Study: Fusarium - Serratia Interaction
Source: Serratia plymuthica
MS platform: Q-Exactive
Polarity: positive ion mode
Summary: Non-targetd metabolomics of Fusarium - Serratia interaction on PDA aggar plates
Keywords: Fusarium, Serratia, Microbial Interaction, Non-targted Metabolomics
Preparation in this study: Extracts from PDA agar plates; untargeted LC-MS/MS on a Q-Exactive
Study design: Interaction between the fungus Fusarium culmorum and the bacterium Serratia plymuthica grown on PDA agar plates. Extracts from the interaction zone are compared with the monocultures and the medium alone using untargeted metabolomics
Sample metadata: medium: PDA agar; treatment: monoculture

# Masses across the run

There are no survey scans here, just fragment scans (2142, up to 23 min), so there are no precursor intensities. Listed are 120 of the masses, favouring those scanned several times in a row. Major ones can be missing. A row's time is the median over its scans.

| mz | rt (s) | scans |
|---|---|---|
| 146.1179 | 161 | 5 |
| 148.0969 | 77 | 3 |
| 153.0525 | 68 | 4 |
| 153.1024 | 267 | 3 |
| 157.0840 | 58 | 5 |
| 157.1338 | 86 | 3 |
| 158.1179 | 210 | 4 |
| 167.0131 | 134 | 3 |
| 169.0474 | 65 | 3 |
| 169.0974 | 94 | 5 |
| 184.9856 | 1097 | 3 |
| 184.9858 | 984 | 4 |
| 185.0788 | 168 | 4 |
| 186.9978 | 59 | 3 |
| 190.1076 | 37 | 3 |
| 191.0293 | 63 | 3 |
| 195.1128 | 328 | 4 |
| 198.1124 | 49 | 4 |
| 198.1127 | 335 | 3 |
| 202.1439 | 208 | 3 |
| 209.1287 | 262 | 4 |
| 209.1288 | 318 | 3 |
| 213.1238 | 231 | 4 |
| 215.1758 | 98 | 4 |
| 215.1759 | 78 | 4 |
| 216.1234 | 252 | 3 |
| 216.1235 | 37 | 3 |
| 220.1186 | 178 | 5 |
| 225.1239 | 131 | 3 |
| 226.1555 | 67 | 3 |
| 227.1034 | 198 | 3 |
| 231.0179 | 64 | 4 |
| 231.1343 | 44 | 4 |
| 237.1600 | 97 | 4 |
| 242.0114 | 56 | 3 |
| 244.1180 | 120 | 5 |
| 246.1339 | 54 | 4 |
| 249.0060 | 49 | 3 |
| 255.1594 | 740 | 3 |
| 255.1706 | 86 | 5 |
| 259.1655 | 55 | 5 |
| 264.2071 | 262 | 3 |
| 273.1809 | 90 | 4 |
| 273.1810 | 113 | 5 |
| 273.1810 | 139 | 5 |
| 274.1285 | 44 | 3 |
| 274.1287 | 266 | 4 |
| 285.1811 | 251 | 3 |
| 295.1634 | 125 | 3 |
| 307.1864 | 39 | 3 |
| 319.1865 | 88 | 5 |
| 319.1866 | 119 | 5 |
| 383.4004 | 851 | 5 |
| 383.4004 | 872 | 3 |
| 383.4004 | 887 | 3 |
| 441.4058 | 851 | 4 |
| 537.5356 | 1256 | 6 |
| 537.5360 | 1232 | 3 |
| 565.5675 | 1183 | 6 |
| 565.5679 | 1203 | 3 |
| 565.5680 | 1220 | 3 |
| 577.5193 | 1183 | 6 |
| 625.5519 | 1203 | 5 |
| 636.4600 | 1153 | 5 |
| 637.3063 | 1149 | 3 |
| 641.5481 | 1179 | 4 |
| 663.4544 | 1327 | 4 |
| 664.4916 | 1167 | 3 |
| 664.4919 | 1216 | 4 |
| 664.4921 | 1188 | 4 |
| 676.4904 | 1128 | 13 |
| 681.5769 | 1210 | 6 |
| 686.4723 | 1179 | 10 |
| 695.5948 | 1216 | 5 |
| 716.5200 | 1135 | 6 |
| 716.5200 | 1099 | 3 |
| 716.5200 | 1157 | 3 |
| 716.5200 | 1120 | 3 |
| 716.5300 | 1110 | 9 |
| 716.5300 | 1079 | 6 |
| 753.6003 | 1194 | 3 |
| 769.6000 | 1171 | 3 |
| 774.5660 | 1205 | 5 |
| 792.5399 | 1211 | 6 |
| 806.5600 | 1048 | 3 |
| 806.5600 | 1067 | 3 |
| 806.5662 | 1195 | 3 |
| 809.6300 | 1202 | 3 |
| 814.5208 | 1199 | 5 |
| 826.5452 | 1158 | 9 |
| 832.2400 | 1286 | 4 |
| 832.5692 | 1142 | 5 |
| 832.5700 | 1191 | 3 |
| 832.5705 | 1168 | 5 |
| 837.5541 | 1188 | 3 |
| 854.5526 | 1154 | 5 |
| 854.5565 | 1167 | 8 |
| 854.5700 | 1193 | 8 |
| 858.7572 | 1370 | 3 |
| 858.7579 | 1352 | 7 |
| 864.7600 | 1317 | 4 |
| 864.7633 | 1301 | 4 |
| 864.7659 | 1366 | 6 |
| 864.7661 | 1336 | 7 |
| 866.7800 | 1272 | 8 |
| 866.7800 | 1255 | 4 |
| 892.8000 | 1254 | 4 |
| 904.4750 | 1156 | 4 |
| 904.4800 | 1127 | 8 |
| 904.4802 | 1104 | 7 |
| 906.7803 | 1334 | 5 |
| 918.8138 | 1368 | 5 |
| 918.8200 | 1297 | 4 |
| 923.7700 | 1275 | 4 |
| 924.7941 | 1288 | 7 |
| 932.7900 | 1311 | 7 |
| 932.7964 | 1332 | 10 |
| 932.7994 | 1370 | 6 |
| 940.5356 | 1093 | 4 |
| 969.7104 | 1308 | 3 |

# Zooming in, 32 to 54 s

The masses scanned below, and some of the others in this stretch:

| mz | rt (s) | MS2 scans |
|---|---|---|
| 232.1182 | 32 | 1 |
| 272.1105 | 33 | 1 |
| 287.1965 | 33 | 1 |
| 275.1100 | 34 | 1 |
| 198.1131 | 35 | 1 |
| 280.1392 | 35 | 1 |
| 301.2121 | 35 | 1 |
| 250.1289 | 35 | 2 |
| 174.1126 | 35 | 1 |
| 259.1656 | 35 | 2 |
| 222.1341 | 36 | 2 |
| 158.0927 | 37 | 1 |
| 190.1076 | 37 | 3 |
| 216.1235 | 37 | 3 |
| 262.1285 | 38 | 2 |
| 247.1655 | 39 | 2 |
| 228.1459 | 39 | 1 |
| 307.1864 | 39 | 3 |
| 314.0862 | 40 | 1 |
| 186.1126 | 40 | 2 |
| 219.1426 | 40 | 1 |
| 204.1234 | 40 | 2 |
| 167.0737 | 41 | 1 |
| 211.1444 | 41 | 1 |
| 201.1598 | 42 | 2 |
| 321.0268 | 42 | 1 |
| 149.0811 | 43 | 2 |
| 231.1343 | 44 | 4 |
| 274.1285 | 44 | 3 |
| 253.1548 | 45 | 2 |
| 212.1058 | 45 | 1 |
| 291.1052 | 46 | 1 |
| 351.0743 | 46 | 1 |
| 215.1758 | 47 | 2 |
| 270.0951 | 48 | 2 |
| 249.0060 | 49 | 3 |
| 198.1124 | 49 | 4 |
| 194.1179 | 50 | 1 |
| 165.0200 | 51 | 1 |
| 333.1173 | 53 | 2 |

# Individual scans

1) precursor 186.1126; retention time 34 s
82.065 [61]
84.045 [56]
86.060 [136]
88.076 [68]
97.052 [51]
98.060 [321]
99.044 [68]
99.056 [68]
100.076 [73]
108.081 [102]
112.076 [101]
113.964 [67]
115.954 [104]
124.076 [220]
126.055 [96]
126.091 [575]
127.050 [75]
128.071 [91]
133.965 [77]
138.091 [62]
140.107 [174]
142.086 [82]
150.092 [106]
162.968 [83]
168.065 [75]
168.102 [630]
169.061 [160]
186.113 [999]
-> The ion is C9H16NO3+.
Peak assignments: 82.065 = C5H8N+; 84.045 = C4H6NO+; 86.060 = C4H8NO+; 88.076 = C4H10NO+ (loss of C5H6O2); 98.060 = C5H8NO+ (loss of C4H8O2); 99.044 = C5H7O2+ (loss of C4H9NO); 100.076 = C5H10NO+ (loss of C4H6O2); 108.081 = C7H10N+ (loss of C2H6O3); 112.076 = C6H10NO+ (loss of C3H6O2); 124.076 = C7H10NO+ (loss of C2H6O2); 126.055 = C6H8NO2+ (loss of C3H8O); 126.091 = C7H12NO+ (loss of C2H4O2); 128.071 = C6H10NO2+ (loss of C3H6O); 138.091 = C8H12NO+ (loss of CH4O2); 140.107 = C8H14NO+ (loss of CH2O2); 142.086 = C7H12NO2+ (loss of C2H4O); 150.092 = C9H12NO+ (loss of 2 H2O); 168.102 = C9H14NO2+ (loss of H2O); 186.113 = precursor

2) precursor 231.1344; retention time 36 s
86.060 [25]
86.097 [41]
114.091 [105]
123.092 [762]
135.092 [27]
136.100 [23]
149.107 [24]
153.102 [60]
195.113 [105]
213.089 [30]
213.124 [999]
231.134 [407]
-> Ion C10H19N2O4+, likely [M+H]+ of C10H18N2O4; structure open.
Peak assignments: 86.097 = C5H12N+; 114.091 = C6H12NO+; 123.092 = C7H11N2+; 153.102 = C8H13N2O+ (loss of C2H6O3); 195.113 = C10H15N2O2+ (loss of 2 H2O); 213.124 = C10H17N2O3+ (loss of H2O); 231.134 = precursor

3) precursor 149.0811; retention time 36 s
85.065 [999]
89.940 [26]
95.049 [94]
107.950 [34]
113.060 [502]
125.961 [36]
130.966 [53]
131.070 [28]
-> The ion is C6H13O4+.
Peak assignments: 85.065 = C5H9O+ (loss of CH2O2 + H2O); 95.049 = C6H7O+ (loss of 3 H2O); 113.060 = C6H9O2+ (loss of 2 H2O)

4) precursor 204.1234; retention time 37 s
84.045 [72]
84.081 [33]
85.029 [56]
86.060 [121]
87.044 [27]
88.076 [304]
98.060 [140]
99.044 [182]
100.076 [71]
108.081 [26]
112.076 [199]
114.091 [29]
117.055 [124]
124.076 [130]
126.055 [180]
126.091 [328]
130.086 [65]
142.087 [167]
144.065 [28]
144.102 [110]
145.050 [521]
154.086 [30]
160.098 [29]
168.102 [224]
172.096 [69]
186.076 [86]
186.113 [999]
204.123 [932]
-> The ion is C9H18NO4+.
Peak assignments: 84.045 = C4H6NO+; 85.029 = C4H5O2+; 86.060 = C4H8NO+; 88.076 = C4H10NO+; 98.060 = C5H8NO+; 99.044 = C5H7O2+; 100.076 = C5H10NO+; 112.076 = C6H10NO+ (loss of C3H8O3); 117.055 = C5H9O3+ (loss of C4H9NO); 124.076 = C7H10NO+; 126.055 = C6H8NO2+; 126.091 = C7H12NO+ (loss of C2H6O3); 130.086 = C6H12NO2+ (loss of C3H6O2); 142.087 = C7H12NO2+ (loss of C2H6O2); 144.102 = C7H14NO2+ (loss of C2H4O2); 145.050 = C6H9O4+ (loss of C3H9N); 168.102 = C9H14NO2+ (loss of 2 H2O); 172.096 = C8H14NO3+ (loss of CH4O); 186.113 = C9H16NO3+ (loss of H2O); 204.123 = precursor

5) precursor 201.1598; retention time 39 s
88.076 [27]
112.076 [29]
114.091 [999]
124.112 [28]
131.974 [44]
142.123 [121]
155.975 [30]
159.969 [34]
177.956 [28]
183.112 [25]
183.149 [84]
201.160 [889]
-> Ion C10H21N2O2+, likely [M+H]+ of C10H20N2O2; structure open.
Peak assignments: 114.091 = C6H12NO+ (loss of C4H9NO); 142.123 = C8H16NO+ (loss of C2H5NO); 183.149 = C10H19N2O+ (loss of H2O); 201.160 = precursor

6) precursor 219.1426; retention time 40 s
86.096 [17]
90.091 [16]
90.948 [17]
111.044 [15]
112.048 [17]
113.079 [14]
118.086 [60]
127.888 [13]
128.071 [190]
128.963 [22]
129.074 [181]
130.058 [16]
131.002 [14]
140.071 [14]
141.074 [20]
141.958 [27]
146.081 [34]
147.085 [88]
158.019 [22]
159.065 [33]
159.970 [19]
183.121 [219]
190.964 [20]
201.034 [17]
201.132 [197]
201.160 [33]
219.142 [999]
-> Best ion formula, uncertain: C10H20NO4+. The selected precursor is its M+1 isotope peak.

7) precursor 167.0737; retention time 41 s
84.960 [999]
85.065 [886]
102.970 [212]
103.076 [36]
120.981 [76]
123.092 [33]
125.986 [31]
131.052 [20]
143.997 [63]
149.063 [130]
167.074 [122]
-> Best ion formula, uncertain: C6H15O3S+. The call may need more than this one scan.

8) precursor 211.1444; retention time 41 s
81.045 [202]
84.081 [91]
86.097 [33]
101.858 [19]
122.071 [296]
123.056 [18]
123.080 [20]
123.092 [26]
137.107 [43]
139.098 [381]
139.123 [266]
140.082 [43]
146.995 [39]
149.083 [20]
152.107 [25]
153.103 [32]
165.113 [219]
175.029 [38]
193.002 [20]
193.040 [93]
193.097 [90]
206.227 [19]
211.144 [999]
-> Best ion formula, uncertain: C11H19N2O2+. Another ion of the same compound would help confirm this.

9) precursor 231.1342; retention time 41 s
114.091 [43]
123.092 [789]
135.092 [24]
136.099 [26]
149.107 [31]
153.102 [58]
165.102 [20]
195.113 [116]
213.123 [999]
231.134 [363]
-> Ion C10H19N2O4+, likely [M+H]+ of C10H18N2O4; structure open.
Peak assignments: 114.091 = C6H12NO+; 123.092 = C7H11N2+; 153.102 = C8H13N2O+ (loss of C2H6O3); 195.113 = C10H15N2O2+ (loss of 2 H2O); 213.123 = C10H17N2O3+ (loss of H2O); 231.134 = precursor

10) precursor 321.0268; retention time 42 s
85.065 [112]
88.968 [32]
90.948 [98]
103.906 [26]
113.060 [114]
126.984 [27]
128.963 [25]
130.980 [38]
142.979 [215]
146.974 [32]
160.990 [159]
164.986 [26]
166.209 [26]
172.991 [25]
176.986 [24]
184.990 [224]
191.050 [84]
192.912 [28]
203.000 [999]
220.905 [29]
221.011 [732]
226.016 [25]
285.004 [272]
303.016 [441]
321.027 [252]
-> The ion is best explained as C8H11F2O11+.
Peak assignments: 85.065 = C5H9O+; 142.979 = C2HF2O5+; 184.990 = C4H3F2O6+; 221.011 = C4H7F2O8+; 285.004 = C8H7F2O9+ (loss of 2 H2O); 303.016 = C8H9F2O10+ (loss of H2O); 321.027 = precursor

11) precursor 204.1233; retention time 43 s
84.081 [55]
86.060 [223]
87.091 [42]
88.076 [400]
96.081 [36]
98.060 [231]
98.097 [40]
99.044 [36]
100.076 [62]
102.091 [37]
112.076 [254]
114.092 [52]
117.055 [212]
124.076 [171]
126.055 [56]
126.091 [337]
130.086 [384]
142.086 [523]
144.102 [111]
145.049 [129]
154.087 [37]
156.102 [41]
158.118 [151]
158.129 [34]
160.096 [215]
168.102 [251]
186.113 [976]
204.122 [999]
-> The ion is C9H18NO4+.
Peak assignments: 84.081 = C5H10N+; 86.060 = C4H8NO+; 88.076 = C4H10NO+; 98.060 = C5H8NO+; 98.097 = C6H12N+; 100.076 = C5H10NO+; 112.076 = C6H10NO+ (loss of C3H8O3); 114.092 = C6H12NO+ (loss of C3H6O3); 117.055 = C5H9O3+ (loss of C4H9NO); 124.076 = C7H10NO+; 126.055 = C6H8NO2+; 126.091 = C7H12NO+ (loss of C2H6O3); 130.086 = C6H12NO2+ (loss of C3H6O2); 142.086 = C7H12NO2+ (loss of C2H6O2); 144.102 = C7H14NO2+ (loss of C2H4O2); 145.049 = C6H9O4+ (loss of C3H9N); 156.102 = C8H14NO2+ (loss of CH4O2); 158.118 = C8H16NO2+ (loss of CH2O2); 168.102 = C9H14NO2+ (loss of 2 H2O); 186.113 = C9H16NO3+ (loss of H2O); 204.122 = precursor

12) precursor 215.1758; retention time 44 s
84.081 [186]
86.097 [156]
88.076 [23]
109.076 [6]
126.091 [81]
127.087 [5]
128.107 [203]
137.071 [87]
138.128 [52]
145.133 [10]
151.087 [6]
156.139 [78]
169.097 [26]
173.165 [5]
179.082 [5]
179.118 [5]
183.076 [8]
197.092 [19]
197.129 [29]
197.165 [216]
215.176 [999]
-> Ion C11H23N2O2+, likely [M+H]+ of C11H22N2O2; structure open. Likely class: Carboxylic acids and derivatives.
Structure candidates for C11H22N2O2 [M+H]+, most likely first: 0.09 CCCC(=O)NCCCCCNC(C)=O (in silico); 0.03 CC(=O)NCCCCCNC(C)C(C)=O (in silico); 0.88 none of these
Peak assignments: 84.081 = C5H10N+; 86.097 = C5H12N+; 88.076 = C4H10NO+; 126.091 = C7H12NO+ (loss of C4H11NO); 128.107 = C7H14NO+ (loss of C4H9NO); 138.128 = C9H16N+ (loss of C2H7NO2); 145.133 = C7H17N2O+ (loss of C4H6O); 156.139 = C9H18NO+ (loss of C2H5NO); 197.165 = C11H21N2O+ (loss of H2O); 215.176 = precursor

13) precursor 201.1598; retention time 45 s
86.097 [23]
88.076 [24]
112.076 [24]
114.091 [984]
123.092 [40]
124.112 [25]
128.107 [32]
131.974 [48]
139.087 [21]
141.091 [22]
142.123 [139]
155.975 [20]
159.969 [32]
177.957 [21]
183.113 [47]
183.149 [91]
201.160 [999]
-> Ion C10H21N2O2+, likely [M+H]+ of C10H20N2O2; structure open.
Peak assignments: 114.091 = C6H12NO+ (loss of C4H9NO); 123.092 = C7H11N2+; 142.123 = C8H16NO+ (loss of C2H5NO); 183.149 = C10H19N2O+ (loss of H2O); 201.160 = precursor

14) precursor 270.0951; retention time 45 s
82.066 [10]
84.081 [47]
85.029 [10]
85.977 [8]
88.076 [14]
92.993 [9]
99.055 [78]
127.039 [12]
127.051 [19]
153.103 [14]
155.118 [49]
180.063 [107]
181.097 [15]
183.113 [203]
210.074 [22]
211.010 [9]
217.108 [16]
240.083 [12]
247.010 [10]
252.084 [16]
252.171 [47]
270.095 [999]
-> The ion is C10H17NNaO6+. Another ion of the same compound would help confirm this.

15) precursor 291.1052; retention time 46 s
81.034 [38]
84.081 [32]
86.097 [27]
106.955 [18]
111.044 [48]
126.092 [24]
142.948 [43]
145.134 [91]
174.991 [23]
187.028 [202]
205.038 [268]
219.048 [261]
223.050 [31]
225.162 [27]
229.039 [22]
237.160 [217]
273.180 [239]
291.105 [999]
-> Small ions: 126.092 C7H12NO+, 86.097 C5H12N+, 84.081 C5H10N+, 81.034 C5H5O+.

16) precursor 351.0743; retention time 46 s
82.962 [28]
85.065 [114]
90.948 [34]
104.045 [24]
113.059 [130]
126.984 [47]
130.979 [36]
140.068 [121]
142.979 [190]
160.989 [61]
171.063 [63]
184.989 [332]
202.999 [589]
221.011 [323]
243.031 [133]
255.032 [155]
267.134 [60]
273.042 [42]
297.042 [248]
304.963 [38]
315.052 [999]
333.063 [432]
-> Candidate ion formulas, none certain: C11H22NaO7P2+, score 0.49. Mass differences fit H2O to 333.063, 2 H2O to 315.052, 3 H2O to 297.042.

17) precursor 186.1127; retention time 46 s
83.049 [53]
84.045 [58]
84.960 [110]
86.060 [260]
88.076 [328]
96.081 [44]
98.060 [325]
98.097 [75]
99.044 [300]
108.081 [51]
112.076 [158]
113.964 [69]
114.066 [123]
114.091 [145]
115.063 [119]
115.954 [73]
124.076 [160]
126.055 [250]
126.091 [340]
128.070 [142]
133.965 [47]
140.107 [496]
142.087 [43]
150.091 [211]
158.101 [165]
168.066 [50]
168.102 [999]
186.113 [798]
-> The ion is C9H16NO3+.
Peak assignments: 83.049 = C5H7O+; 84.045 = C4H6NO+; 86.060 = C4H8NO+; 88.076 = C4H10NO+ (loss of C5H6O2); 96.081 = C6H10N+ (loss of C3H6O3); 98.060 = C5H8NO+ (loss of C4H8O2); 98.097 = C6H12N+ (loss of C3H4O3); 99.044 = C5H7O2+ (loss of C4H9NO); 108.081 = C7H10N+ (loss of C2H6O3); 112.076 = C6H10NO+ (loss of C3H6O2); 114.091 = C6H12NO+ (loss of C3H4O2); 124.076 = C7H10NO+ (loss of C2H6O2); 126.055 = C6H8NO2+ (loss of C3H8O); 126.091 = C7H12NO+ (loss of C2H4O2); 128.070 = C6H10NO2+ (loss of C3H6O); 140.107 = C8H14NO+ (loss of CH2O2); 142.087 = C7H12NO2+ (loss of C2H4O); 150.091 = C9H12NO+ (loss of 2 H2O); 168.102 = C9H14NO2+ (loss of H2O); 186.113 = precursor

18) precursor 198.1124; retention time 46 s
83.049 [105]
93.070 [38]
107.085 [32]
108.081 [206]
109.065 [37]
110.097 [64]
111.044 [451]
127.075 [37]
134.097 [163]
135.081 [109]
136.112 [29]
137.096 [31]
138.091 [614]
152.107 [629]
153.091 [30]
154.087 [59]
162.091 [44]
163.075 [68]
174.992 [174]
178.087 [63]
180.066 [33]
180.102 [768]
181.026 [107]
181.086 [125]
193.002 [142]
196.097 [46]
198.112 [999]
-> The ion is C10H16NO3+.
Peak assignments: 83.049 = C5H7O+; 93.070 = C7H9+; 107.085 = C8H11+ (loss of C2H5NO3); 108.081 = C7H10N+ (loss of C3H6O3); 109.065 = C7H9O+ (loss of C3H7NO2); 110.097 = C7H12N+ (loss of C3H4O3); 111.044 = C6H7O2+ (loss of C4H9NO); 127.075 = C7H11O2+ (loss of C3H5NO); 134.097 = C9H12N+ (loss of CH2O2 + H2O); 135.081 = C9H11O+ (loss of CH5NO2); 137.096 = C9H13O+ (loss of CH3NO2); 138.091 = C8H12NO+ (loss of C2H4O2); 152.107 = C9H14NO+ (loss of CH2O2); 154.087 = C8H12NO2+ (loss of C2H4O); 162.091 = C10H12NO+ (loss of 2 H2O); 163.075 = C10H11O2+ (loss of H2O + NH3); 180.102 = C10H14NO2+ (loss of H2O); 181.086 = C10H13O3+ (loss of NH3); 198.112 = precursor

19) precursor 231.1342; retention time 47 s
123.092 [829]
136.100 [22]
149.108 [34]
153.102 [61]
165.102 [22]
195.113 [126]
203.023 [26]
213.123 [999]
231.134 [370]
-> Ion C10H19N2O4+, likely [M+H]+ of C10H18N2O4; structure open.
Peak assignments: 123.092 = C7H11N2+; 153.102 = C8H13N2O+ (loss of C2H6O3); 195.113 = C10H15N2O2+ (loss of 2 H2O); 213.123 = C10H17N2O3+ (loss of H2O); 231.134 = precursor

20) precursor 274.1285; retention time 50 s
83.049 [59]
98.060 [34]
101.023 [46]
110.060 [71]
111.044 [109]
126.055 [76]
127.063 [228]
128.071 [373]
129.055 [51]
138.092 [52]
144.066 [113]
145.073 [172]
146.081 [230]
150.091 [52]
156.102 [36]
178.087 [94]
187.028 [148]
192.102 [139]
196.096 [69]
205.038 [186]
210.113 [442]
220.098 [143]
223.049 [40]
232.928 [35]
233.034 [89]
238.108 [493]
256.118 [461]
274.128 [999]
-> Ion C12H20NO6+, likely [M+H]+ of C12H19NO6; structure open.
Peak assignments: 83.049 = C5H7O+; 98.060 = C5H8NO+; 101.023 = C4H5O3+; 110.060 = C6H8NO+; 111.044 = C6H7O2+; 126.055 = C6H8NO2+; 128.071 = C6H10NO2+; 129.055 = C6H9O3+; 138.092 = C8H12NO+; 144.066 = C6H10NO3+; 146.081 = C6H12NO3+; 150.091 = C9H12NO+; 156.102 = C8H14NO2+; 178.087 = C10H12NO2+; 192.102 = C11H14NO2+; 196.096 = C10H14NO3+ (loss of C2H6O3); 210.113 = C11H16NO3+ (loss of CH2O2 + H2O); 220.098 = C12H14NO3+ (loss of 3 H2O); 238.108 = C12H16NO4+ (loss of 2 H2O); 256.118 = C12H18NO5+ (loss of H2O); 274.128 = precursor

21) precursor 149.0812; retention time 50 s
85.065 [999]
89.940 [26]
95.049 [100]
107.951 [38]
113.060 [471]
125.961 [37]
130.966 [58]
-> Ion C6H13O4+, likely [M+H]+ of C6H12O4; structure open.
Structure candidates for C6H12O4 [M+H]+, most likely first: 0.25 Pantoic acid, CC(C)(CO)C(O)C(=O)O; 0.03 4,5-dihydroxyhexanoic acid, CC(O)C(O)CCC(=O)O; 0.72 none of these
Peak assignments: 85.065 = C5H9O+ (loss of CH2O2 + H2O); 95.049 = C6H7O+ (loss of 3 H2O); 113.060 = C6H9O2+ (loss of 2 H2O)

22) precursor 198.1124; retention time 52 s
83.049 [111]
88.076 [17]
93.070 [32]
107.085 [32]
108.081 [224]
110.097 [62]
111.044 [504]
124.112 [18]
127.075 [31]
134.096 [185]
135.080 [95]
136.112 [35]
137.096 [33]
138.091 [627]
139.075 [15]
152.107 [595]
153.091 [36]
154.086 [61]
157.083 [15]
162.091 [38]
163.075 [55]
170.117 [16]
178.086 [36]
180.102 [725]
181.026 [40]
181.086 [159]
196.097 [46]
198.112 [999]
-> The ion is C10H16NO3+.
Peak assignments: 83.049 = C5H7O+; 93.070 = C7H9+; 107.085 = C8H11+ (loss of C2H5NO3); 108.081 = C7H10N+ (loss of C3H6O3); 110.097 = C7H12N+ (loss of C3H4O3); 111.044 = C6H7O2+ (loss of C4H9NO); 127.075 = C7H11O2+ (loss of C3H5NO); 134.096 = C9H12N+ (loss of CH2O2 + H2O); 135.080 = C9H11O+ (loss of CH5NO2); 136.112 = C9H14N+ (loss of CH2O3); 137.096 = C9H13O+ (loss of CH3NO2); 138.091 = C8H12NO+ (loss of C2H4O2); 152.107 = C9H14NO+ (loss of CH2O2); 153.091 = C9H13O2+ (loss of CH3NO); 154.086 = C8H12NO2+ (loss of C2H4O); 162.091 = C10H12NO+ (loss of 2 H2O); 163.075 = C10H11O2+ (loss of H2O + NH3); 180.102 = C10H14NO2+ (loss of H2O); 181.086 = C10H13O3+ (loss of NH3); 198.112 = precursor

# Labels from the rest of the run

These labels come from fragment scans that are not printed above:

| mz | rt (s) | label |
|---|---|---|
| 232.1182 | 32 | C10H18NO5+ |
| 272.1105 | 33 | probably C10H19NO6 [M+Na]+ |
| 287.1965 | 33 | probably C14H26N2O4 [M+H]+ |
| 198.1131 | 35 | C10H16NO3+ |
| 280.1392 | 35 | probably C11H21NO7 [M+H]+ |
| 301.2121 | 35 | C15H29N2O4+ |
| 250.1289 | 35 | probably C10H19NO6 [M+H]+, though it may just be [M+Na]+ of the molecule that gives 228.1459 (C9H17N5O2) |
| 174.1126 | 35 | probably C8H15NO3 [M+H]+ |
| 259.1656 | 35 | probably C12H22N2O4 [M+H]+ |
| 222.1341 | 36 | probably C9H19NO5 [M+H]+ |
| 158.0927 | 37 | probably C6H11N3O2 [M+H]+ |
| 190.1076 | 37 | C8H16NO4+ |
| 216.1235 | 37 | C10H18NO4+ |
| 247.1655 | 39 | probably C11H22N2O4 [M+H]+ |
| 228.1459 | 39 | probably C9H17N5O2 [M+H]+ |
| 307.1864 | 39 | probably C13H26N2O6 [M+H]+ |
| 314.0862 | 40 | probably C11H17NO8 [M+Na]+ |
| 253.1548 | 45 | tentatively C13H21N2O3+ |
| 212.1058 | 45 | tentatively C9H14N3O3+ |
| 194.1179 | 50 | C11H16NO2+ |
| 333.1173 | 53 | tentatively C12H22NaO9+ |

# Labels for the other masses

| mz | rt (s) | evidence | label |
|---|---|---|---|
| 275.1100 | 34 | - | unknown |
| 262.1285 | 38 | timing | probably [M+H-H2O]+ of the molecule that gives 280.1392 (C11H21NO7) |
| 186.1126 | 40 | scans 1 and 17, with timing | probably [M+H-2H2O]+ of the molecule that gives 222.1341 (C9H19NO5) |
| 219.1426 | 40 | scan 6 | perhaps an isotope peak of C10H20NO4+ |
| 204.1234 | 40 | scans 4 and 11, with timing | probably [M+H-H2O]+ of the molecule that gives 222.1341 (C9H19NO5) |
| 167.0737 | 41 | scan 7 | tentatively C6H15O3S+ |
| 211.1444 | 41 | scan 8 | tentatively C11H19N2O2+ |
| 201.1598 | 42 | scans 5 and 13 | probably C10H20N2O2 [M+H]+ |
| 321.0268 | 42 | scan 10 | C8H11F2O11+ |
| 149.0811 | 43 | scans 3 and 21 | probably C6H12O4 [M+H]+ |
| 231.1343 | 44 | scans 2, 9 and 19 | probably C10H18N2O4 [M+H]+ |
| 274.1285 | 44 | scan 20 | probably C12H19NO6 [M+H]+ |
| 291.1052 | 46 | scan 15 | unknown |
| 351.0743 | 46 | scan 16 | unknown |
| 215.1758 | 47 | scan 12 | probably C11H22N2O2 [M+H]+ |
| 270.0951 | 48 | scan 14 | probably C10H17NNaO6+ |
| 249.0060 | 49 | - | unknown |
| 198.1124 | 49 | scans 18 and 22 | C10H16NO3+ |
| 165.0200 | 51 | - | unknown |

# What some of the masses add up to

- At 35 s, 2 masses probably come from one molecule, C11H21NO7: 280.1392 [M+H]+ and 262.1285 [M+H-H2O]+.
- At 36 s, 3 masses probably come from one molecule, C9H19NO5: 222.1341 [M+H]+, 204.1234 [M+H-H2O]+ and 186.1126 [M+H-2H2O]+.